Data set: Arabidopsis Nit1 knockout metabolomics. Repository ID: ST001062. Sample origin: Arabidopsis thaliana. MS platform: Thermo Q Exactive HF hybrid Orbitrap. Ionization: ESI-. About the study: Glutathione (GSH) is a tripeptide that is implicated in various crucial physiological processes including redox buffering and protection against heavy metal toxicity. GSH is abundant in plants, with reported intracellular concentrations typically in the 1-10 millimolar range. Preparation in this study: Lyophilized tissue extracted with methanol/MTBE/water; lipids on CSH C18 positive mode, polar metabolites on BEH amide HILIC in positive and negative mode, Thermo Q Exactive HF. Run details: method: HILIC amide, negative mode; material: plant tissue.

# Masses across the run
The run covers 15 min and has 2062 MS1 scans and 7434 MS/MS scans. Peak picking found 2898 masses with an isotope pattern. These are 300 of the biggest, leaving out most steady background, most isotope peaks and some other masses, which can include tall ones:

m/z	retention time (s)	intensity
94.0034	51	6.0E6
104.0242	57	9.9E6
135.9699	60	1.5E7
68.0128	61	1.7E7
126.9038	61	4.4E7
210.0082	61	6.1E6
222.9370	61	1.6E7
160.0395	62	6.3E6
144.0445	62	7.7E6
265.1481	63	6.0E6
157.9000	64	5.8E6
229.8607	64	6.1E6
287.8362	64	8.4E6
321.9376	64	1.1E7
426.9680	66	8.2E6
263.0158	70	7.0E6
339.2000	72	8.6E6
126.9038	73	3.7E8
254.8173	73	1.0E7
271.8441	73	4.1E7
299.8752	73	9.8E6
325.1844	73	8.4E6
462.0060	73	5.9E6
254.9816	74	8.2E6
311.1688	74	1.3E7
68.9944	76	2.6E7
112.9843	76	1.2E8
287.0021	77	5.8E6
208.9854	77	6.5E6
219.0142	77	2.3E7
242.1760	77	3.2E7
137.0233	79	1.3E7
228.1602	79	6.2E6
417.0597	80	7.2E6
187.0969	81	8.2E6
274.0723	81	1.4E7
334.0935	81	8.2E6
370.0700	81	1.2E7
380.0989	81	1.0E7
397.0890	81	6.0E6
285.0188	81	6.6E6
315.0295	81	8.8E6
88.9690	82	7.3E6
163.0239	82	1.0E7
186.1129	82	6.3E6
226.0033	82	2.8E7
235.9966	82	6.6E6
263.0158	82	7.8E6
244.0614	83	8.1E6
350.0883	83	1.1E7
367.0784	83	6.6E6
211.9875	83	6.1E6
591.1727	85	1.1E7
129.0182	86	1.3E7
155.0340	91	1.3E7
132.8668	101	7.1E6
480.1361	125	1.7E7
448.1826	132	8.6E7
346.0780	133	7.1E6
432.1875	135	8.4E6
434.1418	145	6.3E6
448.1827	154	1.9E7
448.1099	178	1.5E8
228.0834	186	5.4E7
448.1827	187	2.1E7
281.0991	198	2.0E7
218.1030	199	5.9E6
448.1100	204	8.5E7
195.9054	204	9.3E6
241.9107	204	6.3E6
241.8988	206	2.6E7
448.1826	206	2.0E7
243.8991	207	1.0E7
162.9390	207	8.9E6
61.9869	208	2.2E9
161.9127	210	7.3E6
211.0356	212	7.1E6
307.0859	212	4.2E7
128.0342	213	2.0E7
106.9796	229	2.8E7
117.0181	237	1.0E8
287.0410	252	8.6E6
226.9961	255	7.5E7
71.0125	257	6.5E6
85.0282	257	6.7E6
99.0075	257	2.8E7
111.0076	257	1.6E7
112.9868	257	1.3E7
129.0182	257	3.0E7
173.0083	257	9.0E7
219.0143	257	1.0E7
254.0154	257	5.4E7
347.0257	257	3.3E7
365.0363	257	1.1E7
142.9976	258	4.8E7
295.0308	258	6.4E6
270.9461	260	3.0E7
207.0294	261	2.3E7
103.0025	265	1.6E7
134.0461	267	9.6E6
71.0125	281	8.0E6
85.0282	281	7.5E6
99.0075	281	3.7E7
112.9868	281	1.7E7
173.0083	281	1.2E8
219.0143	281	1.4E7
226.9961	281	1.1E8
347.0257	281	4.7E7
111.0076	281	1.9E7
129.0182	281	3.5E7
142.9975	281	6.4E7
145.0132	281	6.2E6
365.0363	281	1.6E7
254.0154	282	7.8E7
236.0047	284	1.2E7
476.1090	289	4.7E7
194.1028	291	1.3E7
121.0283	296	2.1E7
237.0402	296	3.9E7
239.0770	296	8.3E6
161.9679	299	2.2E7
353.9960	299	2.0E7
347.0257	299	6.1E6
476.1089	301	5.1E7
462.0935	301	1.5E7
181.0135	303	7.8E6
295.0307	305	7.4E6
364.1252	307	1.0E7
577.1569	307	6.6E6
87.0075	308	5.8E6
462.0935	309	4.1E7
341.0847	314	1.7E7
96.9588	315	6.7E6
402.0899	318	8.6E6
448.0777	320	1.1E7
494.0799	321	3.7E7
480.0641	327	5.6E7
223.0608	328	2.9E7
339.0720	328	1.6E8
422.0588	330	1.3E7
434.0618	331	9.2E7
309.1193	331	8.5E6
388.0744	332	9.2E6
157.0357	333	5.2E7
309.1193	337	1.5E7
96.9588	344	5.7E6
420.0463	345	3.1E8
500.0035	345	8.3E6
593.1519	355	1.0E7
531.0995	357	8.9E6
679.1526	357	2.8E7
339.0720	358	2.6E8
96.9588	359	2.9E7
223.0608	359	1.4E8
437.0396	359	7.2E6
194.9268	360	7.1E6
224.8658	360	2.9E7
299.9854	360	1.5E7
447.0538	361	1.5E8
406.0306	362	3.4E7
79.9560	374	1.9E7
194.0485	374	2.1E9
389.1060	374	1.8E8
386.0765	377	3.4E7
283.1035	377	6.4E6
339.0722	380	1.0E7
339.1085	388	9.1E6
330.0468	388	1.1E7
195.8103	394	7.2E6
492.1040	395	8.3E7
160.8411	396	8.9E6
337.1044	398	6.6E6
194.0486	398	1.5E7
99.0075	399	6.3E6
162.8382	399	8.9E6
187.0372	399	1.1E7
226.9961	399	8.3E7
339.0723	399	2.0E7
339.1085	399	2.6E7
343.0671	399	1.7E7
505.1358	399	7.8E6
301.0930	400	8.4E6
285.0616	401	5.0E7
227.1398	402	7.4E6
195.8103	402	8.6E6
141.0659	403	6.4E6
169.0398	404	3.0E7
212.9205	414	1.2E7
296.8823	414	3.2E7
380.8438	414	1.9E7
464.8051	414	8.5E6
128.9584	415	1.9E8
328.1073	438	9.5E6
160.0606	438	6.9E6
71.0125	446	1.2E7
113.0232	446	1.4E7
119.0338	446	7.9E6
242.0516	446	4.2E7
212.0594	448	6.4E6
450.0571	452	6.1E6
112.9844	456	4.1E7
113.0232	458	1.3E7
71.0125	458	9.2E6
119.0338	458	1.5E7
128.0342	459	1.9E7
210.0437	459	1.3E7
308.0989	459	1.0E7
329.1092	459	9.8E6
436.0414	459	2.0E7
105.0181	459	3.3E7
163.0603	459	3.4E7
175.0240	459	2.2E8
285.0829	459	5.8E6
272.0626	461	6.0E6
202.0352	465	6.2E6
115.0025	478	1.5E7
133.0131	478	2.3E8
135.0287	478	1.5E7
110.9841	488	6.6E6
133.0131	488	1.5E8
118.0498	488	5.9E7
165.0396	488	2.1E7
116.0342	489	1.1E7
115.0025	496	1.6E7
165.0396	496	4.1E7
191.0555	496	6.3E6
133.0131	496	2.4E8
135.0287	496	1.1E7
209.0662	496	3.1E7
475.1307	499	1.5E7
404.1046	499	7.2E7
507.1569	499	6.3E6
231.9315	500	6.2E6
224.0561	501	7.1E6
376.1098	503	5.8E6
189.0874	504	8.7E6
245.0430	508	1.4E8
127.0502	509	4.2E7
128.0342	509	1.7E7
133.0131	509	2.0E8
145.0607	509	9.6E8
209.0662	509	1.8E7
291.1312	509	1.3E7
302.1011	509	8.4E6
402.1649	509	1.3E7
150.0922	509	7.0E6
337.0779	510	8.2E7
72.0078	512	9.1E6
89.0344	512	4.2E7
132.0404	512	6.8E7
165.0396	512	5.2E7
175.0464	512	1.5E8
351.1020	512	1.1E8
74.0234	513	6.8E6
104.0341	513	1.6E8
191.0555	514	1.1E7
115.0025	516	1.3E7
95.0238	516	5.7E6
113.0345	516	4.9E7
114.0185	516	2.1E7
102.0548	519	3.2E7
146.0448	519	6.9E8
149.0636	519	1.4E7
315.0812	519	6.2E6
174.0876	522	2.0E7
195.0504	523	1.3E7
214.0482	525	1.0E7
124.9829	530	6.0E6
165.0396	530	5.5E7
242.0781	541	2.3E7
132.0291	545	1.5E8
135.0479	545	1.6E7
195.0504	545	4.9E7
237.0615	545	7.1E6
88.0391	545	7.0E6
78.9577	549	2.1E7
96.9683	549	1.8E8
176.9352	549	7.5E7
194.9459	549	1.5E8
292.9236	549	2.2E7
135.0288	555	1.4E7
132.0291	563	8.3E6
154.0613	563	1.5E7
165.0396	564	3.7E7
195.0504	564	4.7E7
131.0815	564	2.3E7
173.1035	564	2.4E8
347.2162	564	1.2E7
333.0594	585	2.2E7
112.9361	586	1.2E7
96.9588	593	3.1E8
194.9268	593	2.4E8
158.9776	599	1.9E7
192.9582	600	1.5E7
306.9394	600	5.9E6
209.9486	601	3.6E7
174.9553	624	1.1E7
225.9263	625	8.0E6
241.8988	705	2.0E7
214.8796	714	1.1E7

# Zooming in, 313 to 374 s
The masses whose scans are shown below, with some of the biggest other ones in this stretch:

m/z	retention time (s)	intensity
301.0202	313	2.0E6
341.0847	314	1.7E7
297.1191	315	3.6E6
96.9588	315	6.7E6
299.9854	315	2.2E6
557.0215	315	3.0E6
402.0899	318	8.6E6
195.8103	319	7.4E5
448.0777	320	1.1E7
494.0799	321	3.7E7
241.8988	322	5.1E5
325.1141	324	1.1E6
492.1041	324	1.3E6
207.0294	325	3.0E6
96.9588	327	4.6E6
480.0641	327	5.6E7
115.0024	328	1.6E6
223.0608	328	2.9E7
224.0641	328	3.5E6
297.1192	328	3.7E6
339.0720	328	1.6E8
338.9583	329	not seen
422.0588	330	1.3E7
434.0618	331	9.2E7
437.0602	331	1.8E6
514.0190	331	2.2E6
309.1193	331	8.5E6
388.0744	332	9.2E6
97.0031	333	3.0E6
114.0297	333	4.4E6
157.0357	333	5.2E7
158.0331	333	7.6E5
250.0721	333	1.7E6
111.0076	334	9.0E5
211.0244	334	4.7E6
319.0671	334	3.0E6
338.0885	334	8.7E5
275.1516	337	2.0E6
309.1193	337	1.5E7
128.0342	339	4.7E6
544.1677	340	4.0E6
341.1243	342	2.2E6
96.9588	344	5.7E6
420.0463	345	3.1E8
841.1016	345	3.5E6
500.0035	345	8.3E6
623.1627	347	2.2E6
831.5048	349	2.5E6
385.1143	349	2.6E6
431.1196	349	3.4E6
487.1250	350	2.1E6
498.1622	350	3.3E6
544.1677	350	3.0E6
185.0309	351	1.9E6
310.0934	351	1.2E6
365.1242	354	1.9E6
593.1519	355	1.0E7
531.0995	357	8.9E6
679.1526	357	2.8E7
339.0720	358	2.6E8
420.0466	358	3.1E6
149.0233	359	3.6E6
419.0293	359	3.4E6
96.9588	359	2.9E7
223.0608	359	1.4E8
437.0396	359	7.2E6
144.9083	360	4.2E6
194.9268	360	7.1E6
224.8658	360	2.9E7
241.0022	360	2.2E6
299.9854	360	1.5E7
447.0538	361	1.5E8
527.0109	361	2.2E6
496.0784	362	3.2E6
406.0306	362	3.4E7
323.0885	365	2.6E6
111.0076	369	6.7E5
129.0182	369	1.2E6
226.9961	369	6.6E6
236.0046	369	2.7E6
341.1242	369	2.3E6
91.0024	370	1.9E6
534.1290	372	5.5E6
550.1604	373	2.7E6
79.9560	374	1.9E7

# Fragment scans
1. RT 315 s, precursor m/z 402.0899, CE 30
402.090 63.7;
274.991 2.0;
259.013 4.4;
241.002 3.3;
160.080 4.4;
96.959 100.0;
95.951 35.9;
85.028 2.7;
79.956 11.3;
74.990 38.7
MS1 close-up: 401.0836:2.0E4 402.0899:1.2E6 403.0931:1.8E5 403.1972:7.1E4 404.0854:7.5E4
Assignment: Ranked ion formulas (unconfirmed): C13H24NO9S2- 0.17. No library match.

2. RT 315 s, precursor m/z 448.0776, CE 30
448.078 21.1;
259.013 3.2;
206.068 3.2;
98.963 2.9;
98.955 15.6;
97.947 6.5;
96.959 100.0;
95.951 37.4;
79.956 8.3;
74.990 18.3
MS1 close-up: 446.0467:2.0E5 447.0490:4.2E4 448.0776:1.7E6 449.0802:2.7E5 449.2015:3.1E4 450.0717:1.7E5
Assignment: Tentatively Glucolesquerellin, CSCCCCCCC(=NOS(=O)(=O)O)SC1OC(CO)C(O)C(O)C1O (C14H27NO9S3, [M-H]-). Confidence 0.54. Likely class: Organooxygen compounds.
Peak formulas, by exact mass:
74.990 = C2H3OS-
96.959 = HO4S-
448.078 = C14H26NO9S3- (precursor)
Possible structures for C14H27NO9S3 [M-H]- (probability):
Glucolesquerellin, CSCCCCCCC(=NOS(=O)(=O)O)SC1OC(CO)C(O)C(O)C1O (54%)
other (46%)

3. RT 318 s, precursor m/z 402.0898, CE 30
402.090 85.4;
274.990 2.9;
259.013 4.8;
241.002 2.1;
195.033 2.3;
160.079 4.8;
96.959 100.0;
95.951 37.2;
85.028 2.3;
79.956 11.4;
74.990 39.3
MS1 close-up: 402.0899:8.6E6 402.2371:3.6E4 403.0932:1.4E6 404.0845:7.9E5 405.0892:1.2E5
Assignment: Ion C13H24NO9S2-, likely [M-H]- of C13H25NO9S2; structure open. Confidence 0.99. Likely class: Organooxygen compounds.
Peak formulas, by exact mass:
74.990 = C2H3OS-
96.959 = HO4S-
160.079 = C7H14NOS-
259.013 = C6H11O9S-
402.090 = C13H24NO9S2- (precursor)
Possible structures for C13H25NO9S2 [M-H]- (probability):
3-Methylpentyl glucosinolate, CCC(C)CCC(=NOS(=O)(=O)O)SC1OC(CO)C(O)C(O)C1O (12%)
n-Hexyl glucosinolate, CCCCCCC(=NOS(=O)(=O)O)SC1OC(CO)C(O)C(O)C1O (11%)
4-Methylpentyl glucosinolate, CC(C)CCCC(=NOS(=O)(=O)O)SC1OC(CO)C(O)C(O)C1O (7%)
other (70%)

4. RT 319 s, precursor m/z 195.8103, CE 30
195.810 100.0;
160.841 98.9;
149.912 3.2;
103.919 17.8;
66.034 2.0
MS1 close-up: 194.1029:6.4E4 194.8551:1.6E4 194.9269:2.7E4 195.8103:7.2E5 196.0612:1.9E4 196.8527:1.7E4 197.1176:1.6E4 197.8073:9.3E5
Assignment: Reads as inorganic or metal-containing ion. A better scan would help confirm this. Confidence 0.78.

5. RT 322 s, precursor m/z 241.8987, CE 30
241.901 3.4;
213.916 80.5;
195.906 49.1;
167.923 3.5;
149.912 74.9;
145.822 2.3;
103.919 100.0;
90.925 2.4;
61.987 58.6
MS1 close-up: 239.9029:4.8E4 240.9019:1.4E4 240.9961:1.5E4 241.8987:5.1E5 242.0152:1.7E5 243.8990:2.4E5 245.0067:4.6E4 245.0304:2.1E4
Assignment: Reads as inorganic or metal-containing ion. Confidence 0.80.

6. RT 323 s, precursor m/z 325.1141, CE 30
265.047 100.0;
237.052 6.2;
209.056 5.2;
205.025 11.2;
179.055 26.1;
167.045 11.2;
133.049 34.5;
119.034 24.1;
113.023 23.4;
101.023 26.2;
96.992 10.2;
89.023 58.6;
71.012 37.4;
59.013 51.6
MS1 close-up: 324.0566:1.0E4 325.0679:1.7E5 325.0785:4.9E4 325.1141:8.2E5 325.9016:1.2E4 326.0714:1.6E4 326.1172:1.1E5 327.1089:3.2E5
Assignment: Composition C12H21O10-; not identified further. Confidence 1.00.
Peak formulas, by exact mass:
59.013 = C2H3O2-
71.012 = C3H3O2-
89.023 = C3H5O3-
96.992 = C4HO3-
101.023 = C4H5O3-
113.023 = C5H5O3-
119.034 = C4H7O4-
133.049 = C5H9O4-
179.055 = C6H11O6-

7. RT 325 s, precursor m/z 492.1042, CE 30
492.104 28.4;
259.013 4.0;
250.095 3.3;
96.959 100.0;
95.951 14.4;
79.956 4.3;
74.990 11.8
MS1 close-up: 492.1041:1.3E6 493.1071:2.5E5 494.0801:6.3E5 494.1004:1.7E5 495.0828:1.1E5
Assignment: Likely (Methylsulfinyl)octyl glucosinolate, C[S+]([O-])CCCCCCCCC(=NOS(=O)(=O)O)SC1OC(CO)C(O)C(O)C1O or a close isomer (C16H31NO10S3, [M-H]-). Confidence 0.77. Likely class: Organooxygen compounds.
Peak formulas, by exact mass:
74.990 = C2H3OS-
96.959 = HO4S-
492.104 = C16H30NO10S3- (precursor)
Possible structures for C16H31NO10S3 [M-H]- (probability):
(Methylsulfinyl)octyl glucosinolate, C[S+]([O-])CCCCCCCCC(=NOS(=O)(=O)O)SC1OC(CO)C(O)C(O)C1O (34%)
other (66%)

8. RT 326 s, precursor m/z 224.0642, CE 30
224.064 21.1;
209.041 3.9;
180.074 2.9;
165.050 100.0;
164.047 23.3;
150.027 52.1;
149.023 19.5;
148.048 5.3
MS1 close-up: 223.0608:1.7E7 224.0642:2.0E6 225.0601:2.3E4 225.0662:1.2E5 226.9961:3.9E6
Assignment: Composition C11H11O5-; not identified further. What was isolated is the M+1 isotope of that ion.

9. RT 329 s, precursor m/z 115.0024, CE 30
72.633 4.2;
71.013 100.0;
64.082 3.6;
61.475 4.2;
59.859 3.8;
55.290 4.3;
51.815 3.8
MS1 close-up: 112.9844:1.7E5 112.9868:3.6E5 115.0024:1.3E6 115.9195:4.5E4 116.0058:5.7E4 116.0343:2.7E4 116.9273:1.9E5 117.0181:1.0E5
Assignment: Ion C4H3O4-, likely [M-H]- of C4H4O4; structure open. A better scan would help confirm this. Confidence 0.91.
Peak formulas, by exact mass:
71.013 = C3H3O2- loss of CO2
Possible structures for C4H4O4 [M-H]- (probability):
Fumaric acid, O=C(O)C=CC(=O)O (15%)
5,5-dihydroxyfuran-2-one, O=C1C=CC(O)(O)O1 (9%)
2-formyl-3-hydroxyprop-2-enoic acid, O=CC(=CO)C(=O)O (7%)
3-hydroxy-4-oxobut-2-enoic acid, O=CC(O)=CC(=O)O (6%)
other (63%)

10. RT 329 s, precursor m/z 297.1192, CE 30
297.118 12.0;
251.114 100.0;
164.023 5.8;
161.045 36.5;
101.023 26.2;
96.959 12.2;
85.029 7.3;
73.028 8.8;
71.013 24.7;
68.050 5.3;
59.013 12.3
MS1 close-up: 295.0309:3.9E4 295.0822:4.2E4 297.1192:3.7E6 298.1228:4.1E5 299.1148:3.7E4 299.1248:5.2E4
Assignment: Composition C11H21O9-; not identified further.

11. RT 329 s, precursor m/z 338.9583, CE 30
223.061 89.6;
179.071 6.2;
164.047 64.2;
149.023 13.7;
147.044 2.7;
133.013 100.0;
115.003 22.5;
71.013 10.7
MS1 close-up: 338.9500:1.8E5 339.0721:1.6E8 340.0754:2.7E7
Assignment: By mass alone: 115.003 C4H3O4-, 71.013 C3H3O2-. No formula scored well. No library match.

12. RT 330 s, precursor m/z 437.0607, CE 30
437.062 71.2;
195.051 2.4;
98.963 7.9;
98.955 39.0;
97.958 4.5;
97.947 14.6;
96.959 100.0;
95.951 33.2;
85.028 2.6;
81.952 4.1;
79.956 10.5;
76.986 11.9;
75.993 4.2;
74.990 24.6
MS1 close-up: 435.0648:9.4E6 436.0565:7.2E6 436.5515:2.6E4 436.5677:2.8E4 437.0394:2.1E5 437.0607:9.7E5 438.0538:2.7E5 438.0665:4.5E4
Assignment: Reads as inorganic or metal-containing ion. Confidence 0.80.

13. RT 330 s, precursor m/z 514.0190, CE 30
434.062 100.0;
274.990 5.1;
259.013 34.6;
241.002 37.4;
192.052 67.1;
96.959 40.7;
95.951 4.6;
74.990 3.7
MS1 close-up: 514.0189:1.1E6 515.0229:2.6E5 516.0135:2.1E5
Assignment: Tentative composition C16H20NO12S3-. This ion alone may not settle the call. Confidence 0.54.
Peak formulas, by exact mass:
96.959 = HO4S-
192.052 = C7H14NOS2-

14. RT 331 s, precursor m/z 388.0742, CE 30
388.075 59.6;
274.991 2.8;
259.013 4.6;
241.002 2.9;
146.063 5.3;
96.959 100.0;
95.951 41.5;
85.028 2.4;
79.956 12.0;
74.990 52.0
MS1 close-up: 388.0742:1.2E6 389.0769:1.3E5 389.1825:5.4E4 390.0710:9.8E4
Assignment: Ranked ion formulas (unconfirmed): C12H22NO9S2- 0.64. Under C12H22NO9S2-: fragments: 146.063 C6H12NOS-, 96.959 HO4S-, 74.990 C2H3OS-. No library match.

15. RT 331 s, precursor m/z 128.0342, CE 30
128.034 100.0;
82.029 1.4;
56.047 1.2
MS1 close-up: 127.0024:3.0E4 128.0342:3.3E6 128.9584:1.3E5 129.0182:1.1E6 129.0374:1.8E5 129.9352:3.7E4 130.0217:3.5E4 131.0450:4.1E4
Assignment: Tentative composition C5H6NO3-. A better scan would help confirm this. Confidence 0.90.
Peak formulas, by exact mass:
82.029 = C4H4NO- loss of CH2O2
128.034 = C5H6NO3- (precursor)

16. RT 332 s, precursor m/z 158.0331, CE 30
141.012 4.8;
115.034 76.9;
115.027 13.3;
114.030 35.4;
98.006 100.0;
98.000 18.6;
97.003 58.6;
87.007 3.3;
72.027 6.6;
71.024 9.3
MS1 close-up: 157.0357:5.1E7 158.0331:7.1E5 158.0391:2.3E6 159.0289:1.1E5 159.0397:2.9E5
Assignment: No formula scored well. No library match. The spectrum may be mixed.

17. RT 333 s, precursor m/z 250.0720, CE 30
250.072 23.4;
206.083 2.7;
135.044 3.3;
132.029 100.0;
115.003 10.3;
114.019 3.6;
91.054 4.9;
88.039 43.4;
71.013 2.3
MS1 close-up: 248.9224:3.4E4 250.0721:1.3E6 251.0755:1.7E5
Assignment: Likely Phenylacetylaspartic acid, O=C(O)CC(NC(=O)Cc1ccccc1)C(=O)O (C12H13NO5, [M-H]-). Confidence 0.85. Likely class: Carboxylic acids and derivatives.
Peak formulas, by exact mass:
88.039 = C3H6NO2-
91.054 = C7H7- (*Cc1ccccc1)
115.003 = C4H3O4- (*C(CC(=O)O)C(=O)O)
132.029 = C4H6NO4- (*NC(CC(=O)O)C(=O)O)
250.072 = C12H12NO5- (precursor)
Possible structures for C12H13NO5 [M-H]- (probability):
Phenylacetylaspartic acid, O=C(O)CC(NC(=O)Cc1ccccc1)C(=O)O (85%)
other (15%)

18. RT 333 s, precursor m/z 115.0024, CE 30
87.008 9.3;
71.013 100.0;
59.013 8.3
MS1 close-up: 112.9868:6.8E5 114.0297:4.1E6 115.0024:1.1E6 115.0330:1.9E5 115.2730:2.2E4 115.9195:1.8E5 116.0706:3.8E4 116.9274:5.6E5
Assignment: Ion C4H3O4-, likely [M-H]- of C4H4O4; structure open. A better scan would help confirm this. Confidence 0.76.
Peak formulas, by exact mass:
59.013 = C2H3O2- loss of C2O2
71.013 = C3H3O2- loss of CO2
87.008 = C3H3O3- loss of CO
Possible structures for C4H4O4 [M-H]- (probability):
Fumaric acid, O=C(O)C=CC(=O)O (38%)
2-methyl-3-oxooxirane-2-carboxylic acid, CC1(C(=O)O)OC1=O (4%)
other (58%)

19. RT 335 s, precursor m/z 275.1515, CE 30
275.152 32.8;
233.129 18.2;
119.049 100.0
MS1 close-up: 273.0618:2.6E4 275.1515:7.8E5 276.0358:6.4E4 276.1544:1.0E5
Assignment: Likely Coumaroyl agmatine, NC(N)=NCCCCNC(=O)C=Cc1ccc(O)cc1 (C14H20N4O2, [M-H]-). Confidence 0.76. Likely class: Cinnamic acids and derivatives.
Peak formulas, by exact mass:
119.049 = C8H7O- (*C=Cc1ccc(O)cc1)
233.129 = C13H17N2O2- loss of CH2N2
275.152 = C14H19N4O2- (precursor)
Possible structures for C14H20N4O2 [M-H]- (probability):
Coumaroyl agmatine, NC(N)=NCCCCNC(=O)C=Cc1ccc(O)cc1 (76%)
other (24%)

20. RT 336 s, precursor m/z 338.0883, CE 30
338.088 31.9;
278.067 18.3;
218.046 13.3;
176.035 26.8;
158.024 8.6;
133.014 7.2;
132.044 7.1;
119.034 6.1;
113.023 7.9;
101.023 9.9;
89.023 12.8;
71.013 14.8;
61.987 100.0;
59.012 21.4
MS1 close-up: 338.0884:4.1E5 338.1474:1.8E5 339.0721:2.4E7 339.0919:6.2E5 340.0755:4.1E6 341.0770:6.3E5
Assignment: Mass differences fit C6H10O5 to 176.035. By mass alone: 89.023 C3H5O3-, 71.013 C3H3O2-, 59.012 C2H3O2-. No formula scored well. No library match.

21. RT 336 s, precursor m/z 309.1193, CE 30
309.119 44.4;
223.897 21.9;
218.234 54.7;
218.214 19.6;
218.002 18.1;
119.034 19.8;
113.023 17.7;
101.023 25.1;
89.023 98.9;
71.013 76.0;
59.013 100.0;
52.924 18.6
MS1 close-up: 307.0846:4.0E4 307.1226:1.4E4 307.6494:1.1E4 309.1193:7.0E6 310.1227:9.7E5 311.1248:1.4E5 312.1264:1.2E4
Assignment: Tentative composition C12H21O9-. A better scan would help confirm this. Confidence 0.86.
Peak formulas, by exact mass:
59.013 = C2H3O2-
71.013 = C3H3O2-
89.023 = C3H5O3-
101.023 = C4H5O3-
113.023 = C5H5O3-
119.034 = C4H7O4-
309.119 = C12H21O9- (precursor)
Possible structures (probability):
CC1OC(OC2C(O)C(O)OC(CO)C2O)C(O)CC1O as [M-H]- (22%)
CC1OC(OC2CC(O)C(CO)OC2O)C(O)C(O)C1O as [M-H]- (6%)
CC(=CCOC1OC(CO)C(O)C(O)C1O)CO as [M+HCOO]- (6%)
other (66%)

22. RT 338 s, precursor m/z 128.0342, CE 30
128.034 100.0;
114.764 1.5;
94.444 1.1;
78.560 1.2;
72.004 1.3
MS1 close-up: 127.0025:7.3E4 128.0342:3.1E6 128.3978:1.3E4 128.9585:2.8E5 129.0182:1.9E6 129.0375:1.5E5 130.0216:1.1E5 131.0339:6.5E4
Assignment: Composition C5H6NO3-; not identified further. A better scan would help confirm this.

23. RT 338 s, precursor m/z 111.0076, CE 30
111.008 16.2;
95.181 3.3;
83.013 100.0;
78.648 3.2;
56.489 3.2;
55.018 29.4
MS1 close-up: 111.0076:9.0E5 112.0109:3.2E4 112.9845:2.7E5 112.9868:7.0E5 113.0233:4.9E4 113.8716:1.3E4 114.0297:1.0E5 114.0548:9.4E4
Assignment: Ion C5H3O3-, likely [M-H]- of C5H4O3; structure open. A better scan would help confirm this. Confidence 0.78.
Peak formulas, by exact mass:
55.018 = C3H3O- loss of C2O2
83.013 = C4H3O2- loss of CO
111.008 = C5H3O3- (precursor)

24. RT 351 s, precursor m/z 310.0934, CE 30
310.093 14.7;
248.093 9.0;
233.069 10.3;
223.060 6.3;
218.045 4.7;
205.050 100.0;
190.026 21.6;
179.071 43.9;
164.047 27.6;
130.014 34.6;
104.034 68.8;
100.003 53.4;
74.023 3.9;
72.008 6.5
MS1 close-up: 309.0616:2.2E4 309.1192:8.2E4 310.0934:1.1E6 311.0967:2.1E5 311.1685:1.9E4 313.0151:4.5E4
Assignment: Ion C14H16NO7-, likely [M-H]- of C14H17NO7; structure open. Confidence 1.00. Likely class: Carboxylic acids and derivatives.
Peak formulas, by exact mass:
72.008 = C2H2NO2-
100.003 = C3H2NO3-
104.034 = C3H6NO3-
130.014 = C4H4NO4-
179.071 = C10H11O3-
205.050 = C11H9O4-
218.045 = C11H8NO4- loss of C3H8O3
223.060 = C11H11O5- loss of C3H5NO2
310.093 = C14H16NO7- (precursor)
Possible structures for C14H17NO7 [M-H]- (probability):
COc1cc(C=CC(=O)NC(CO)C(=O)O)cc(OC)c1O (in silico) (22%)
other (78%)

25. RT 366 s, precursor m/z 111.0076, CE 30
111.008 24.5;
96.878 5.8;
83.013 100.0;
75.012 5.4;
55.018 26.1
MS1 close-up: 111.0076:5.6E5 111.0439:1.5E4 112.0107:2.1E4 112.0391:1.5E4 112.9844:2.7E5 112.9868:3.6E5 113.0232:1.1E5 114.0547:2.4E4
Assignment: Ion C5H3O3-, likely [M-H]- of C5H4O3; structure open. A better scan would help confirm this. Confidence 0.71.
Peak formulas, by exact mass:
55.018 = C3H3O- loss of C2O2
83.013 = C4H3O2- loss of CO
111.008 = C5H3O3- (precursor)
Possible structures for C5H4O3 [M-H]- (probability):
3-hydroxy-2H-pyran-2-one, O=c1occcc1O (26%)
3-Hydroxy-4H-pyran-4-one, O=c1ccocc1O (3%)
other (71%)

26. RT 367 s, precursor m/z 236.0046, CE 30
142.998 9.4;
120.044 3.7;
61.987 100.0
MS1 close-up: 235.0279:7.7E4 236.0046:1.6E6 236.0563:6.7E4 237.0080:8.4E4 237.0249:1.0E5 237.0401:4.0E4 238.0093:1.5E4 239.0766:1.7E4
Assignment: Ranked ion formulas (unconfirmed): C6H6NO9- 0.58; C7H10NO4S2- 0.42. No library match.

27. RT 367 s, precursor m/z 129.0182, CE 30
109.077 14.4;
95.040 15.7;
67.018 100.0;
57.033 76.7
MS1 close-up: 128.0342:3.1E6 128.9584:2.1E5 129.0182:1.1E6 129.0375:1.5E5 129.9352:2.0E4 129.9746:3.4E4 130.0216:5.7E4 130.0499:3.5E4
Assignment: Composition C5H5O4-; not identified further. A better scan would help confirm this. Confidence 0.97.
Peak formulas, by exact mass:
57.033 = C3H5O- loss of C2O3
67.018 = C4H3O- loss of CH2O3

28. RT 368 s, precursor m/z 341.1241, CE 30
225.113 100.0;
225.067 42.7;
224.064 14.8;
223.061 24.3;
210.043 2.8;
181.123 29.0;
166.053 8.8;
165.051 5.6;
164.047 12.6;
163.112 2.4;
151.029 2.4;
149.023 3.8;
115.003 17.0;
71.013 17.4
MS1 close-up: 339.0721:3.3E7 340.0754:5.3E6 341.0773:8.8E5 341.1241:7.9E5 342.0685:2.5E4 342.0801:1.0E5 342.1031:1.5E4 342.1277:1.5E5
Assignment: Ion C16H21O8-, likely [M-H]- of C16H22O8; structure open. Confidence 0.81. The spectrum may be mixed.
Peak formulas, by exact mass:
71.013 = C3H3O2-
115.003 = C4H3O4-
181.123 = C11H17O2-
223.061 = C11H11O5-
225.113 = C12H17O4-

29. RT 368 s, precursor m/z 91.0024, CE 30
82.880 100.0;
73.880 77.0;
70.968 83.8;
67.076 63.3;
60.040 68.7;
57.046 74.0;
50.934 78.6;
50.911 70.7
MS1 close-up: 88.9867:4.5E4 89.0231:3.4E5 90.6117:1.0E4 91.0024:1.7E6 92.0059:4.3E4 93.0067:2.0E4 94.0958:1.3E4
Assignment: Reads as inorganic or metal-containing ion. Confidence 0.65.

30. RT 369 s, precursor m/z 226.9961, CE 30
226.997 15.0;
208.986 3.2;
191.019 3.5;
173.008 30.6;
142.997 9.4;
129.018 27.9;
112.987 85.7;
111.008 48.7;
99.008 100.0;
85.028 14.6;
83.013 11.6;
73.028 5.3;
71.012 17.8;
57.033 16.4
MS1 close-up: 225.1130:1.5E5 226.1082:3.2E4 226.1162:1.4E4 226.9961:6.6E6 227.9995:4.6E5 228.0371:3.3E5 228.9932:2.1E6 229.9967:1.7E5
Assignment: Ion C6H8ClO7-, likely [M-H]- of C6H9ClO7; structure open. Confidence 0.81.
Peak formulas, by exact mass:
57.033 = C3H5O-
71.012 = C3H3O2-
73.028 = C3H5O2-
83.013 = C4H3O2-
85.028 = C4H5O2-
99.008 = C4H3O3-
111.008 = C5H3O3-
112.987 = C4HO4-
129.018 = C5H5O4- loss of CH3ClO3
142.997 = C5H3O5-
173.008 = C6H5O6-
226.997 = C6H8ClO7- (precursor)
Possible structures (probability):
O=C1OC(C(O)CO)C2(O)OC12O as [M+Cl]- (8%)
5-[(1S)-1,2-dihydroxyethyl]-4-hydroperoxyoxolane-2,3-dione, O=C1OC(C(O)CO)C(OO)C1=O as [M+Cl]- (7%)
5-[(1S)-1,2-dihydroxyethyl]-3,3-dihydroxyoxolane-2,4-dione, O=C1OC(C(O)CO)C(=O)C1(O)O as [M+Cl]- (6%)
O=C(O)C(O)C(O)C(Cl)C(O)C(=O)O as [M-H]- (in silico) (4%)
other (75%)

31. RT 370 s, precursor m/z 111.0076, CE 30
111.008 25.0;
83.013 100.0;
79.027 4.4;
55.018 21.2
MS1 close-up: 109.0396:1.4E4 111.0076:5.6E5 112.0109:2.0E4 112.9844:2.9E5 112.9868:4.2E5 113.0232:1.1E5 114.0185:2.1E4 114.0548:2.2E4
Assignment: Ion C5H3O3-, likely [M-H]- of C5H4O3; structure open. A better scan would help confirm this. Confidence 0.80.
Peak formulas, by exact mass:
55.018 = C3H3O- loss of C2O2
83.013 = C4H3O2- loss of CO
111.008 = C5H3O3- (precursor)

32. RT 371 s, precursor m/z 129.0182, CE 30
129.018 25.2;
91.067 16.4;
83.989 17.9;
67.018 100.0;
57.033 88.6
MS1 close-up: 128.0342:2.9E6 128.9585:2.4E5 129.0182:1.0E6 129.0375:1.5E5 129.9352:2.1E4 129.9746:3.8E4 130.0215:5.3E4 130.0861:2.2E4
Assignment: Tentative composition C5H5O4-. Confidence 0.77.
Peak formulas, by exact mass:
57.033 = C3H5O- loss of C2O3
67.018 = C4H3O- loss of CH2O3
129.018 = C5H5O4- (precursor)

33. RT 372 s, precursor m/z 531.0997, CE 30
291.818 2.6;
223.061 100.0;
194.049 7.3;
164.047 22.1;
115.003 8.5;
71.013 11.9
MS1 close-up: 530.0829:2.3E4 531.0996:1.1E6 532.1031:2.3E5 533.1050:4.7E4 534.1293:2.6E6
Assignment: By mass alone: 115.003 C4H3O4-, 71.013 C3H3O2-. No formula scored well. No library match.

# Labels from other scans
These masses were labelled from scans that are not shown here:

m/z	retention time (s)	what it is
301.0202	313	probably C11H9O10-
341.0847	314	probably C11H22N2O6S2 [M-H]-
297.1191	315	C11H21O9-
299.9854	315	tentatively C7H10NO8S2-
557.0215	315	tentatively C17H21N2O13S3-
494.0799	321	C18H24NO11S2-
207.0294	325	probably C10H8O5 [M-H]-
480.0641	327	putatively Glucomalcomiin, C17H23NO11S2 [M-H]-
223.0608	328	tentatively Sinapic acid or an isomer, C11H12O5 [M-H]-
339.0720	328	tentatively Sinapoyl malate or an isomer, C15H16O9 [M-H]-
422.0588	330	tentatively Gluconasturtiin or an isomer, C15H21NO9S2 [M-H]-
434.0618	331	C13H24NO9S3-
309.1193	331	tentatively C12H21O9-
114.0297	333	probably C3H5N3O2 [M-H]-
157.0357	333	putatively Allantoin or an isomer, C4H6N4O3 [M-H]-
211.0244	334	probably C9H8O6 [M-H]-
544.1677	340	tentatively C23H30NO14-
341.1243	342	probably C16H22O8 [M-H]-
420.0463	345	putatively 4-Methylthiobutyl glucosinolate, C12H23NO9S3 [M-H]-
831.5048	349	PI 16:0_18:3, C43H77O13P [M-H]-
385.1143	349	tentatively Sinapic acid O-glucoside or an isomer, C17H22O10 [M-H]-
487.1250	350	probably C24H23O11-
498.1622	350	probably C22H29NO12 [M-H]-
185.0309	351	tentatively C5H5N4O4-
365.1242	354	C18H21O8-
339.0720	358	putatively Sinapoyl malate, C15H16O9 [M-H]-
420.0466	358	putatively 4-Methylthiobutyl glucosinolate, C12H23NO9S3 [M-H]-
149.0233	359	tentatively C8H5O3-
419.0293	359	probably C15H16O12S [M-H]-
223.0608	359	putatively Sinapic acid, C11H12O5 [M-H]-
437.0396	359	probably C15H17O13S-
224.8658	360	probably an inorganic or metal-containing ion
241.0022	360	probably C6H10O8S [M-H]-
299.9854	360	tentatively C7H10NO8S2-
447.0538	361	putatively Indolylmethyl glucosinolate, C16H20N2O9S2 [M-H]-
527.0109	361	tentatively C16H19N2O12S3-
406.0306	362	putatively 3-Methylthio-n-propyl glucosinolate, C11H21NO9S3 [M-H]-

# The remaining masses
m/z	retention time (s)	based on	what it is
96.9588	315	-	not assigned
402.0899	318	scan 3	probably C13H25NO9S2 [M-H]-
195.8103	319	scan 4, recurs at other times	probably an inorganic or metal-containing ion (perhaps background, or a peak's tail)
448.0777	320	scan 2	tentatively Glucolesquerellin, C14H27NO9S3 [M-H]-
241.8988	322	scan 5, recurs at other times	probably an inorganic or metal-containing ion (perhaps background, or a peak's tail)
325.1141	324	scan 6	C12H21O10-
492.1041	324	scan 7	likely (Methylsulfinyl)octyl glucosinolate or an isomer, C16H31NO10S3 [M-H]-
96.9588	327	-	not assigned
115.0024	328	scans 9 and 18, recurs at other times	probably C4H4O4 [M-H]- (perhaps background, or a peak's tail)
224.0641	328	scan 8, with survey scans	probably an isotope peak of 223.0608
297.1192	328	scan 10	probably C11H21O9-
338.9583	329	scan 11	not assigned
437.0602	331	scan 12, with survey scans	probably an isotope peak of 434.0618
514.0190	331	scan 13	tentatively C16H20NO12S3-
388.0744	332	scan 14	not assigned
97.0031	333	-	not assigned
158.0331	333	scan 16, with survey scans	probably an isotope peak of 157.0357
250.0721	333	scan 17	likely Phenylacetylaspartic acid, C12H13NO5 [M-H]-
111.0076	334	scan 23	probably C5H4O3 [M-H]-
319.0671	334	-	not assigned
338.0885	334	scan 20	not assigned
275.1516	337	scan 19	likely Coumaroyl agmatine, C14H20N4O2 [M-H]-
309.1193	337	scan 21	tentatively C12H21O9-
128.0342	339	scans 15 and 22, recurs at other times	tentatively C5H6NO3- (perhaps background, or a peak's tail)
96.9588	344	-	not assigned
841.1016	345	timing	probably [2M-H]- of the molecule that gives 420.0463 (putatively 4-Methylthiobutyl glucosinolate)
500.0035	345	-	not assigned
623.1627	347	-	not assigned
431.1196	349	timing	probably [M+HCOO]- of the molecule that gives 385.1143 (tentatively Sinapic acid O-glucoside or an isomer)
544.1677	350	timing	probably [M+HCOO]- of the molecule that gives 498.1622 (C22H29NO12)
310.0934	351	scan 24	probably C14H17NO7 [M-H]-
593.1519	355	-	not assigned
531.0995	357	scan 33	not assigned
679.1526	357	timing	probably [2M-H]- of the molecule that gives 339.0720 (putatively Sinapoyl malate)
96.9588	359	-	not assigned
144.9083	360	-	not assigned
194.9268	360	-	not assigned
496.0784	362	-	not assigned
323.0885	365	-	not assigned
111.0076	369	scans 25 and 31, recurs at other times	probably C5H4O3 [M-H]- (perhaps background, or a peak's tail)
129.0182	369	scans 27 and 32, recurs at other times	probably C5H5O4- (perhaps background, or a peak's tail)
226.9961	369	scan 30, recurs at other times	probably C6H9ClO7 [M-H]- (perhaps background, or a peak's tail)
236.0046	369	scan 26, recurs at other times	not assigned (perhaps background, or a peak's tail)
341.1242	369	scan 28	probably C16H22O8 [M-H]- (the spectrum may be mixed)
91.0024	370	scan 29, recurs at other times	probably an inorganic or metal-containing ion (perhaps background, or a peak's tail)
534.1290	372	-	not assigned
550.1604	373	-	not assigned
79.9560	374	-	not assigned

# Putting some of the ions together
- At 345 s, 2 masses probably come from one molecule, putatively 4-Methylthiobutyl glucosinolate (C12H23NO9S3): 420.0463 [M-H]- and 841.1016 [2M-H]-.
- At 349 s, 2 masses probably come from one molecule, tentatively Sinapic acid O-glucoside or an isomer (C17H22O10): 385.1143 [M-H]- and 431.1196 [M+HCOO]-.
- At 350 s, 2 masses probably come from one molecule, C22H29NO12: 498.1622 [M-H]- and 544.1677 [M+HCOO]-.
- At 358 s, 2 masses probably come from one molecule, putatively Sinapoyl malate (C15H16O9): 339.0720 [M-H]- and 679.1526 [2M-H]-.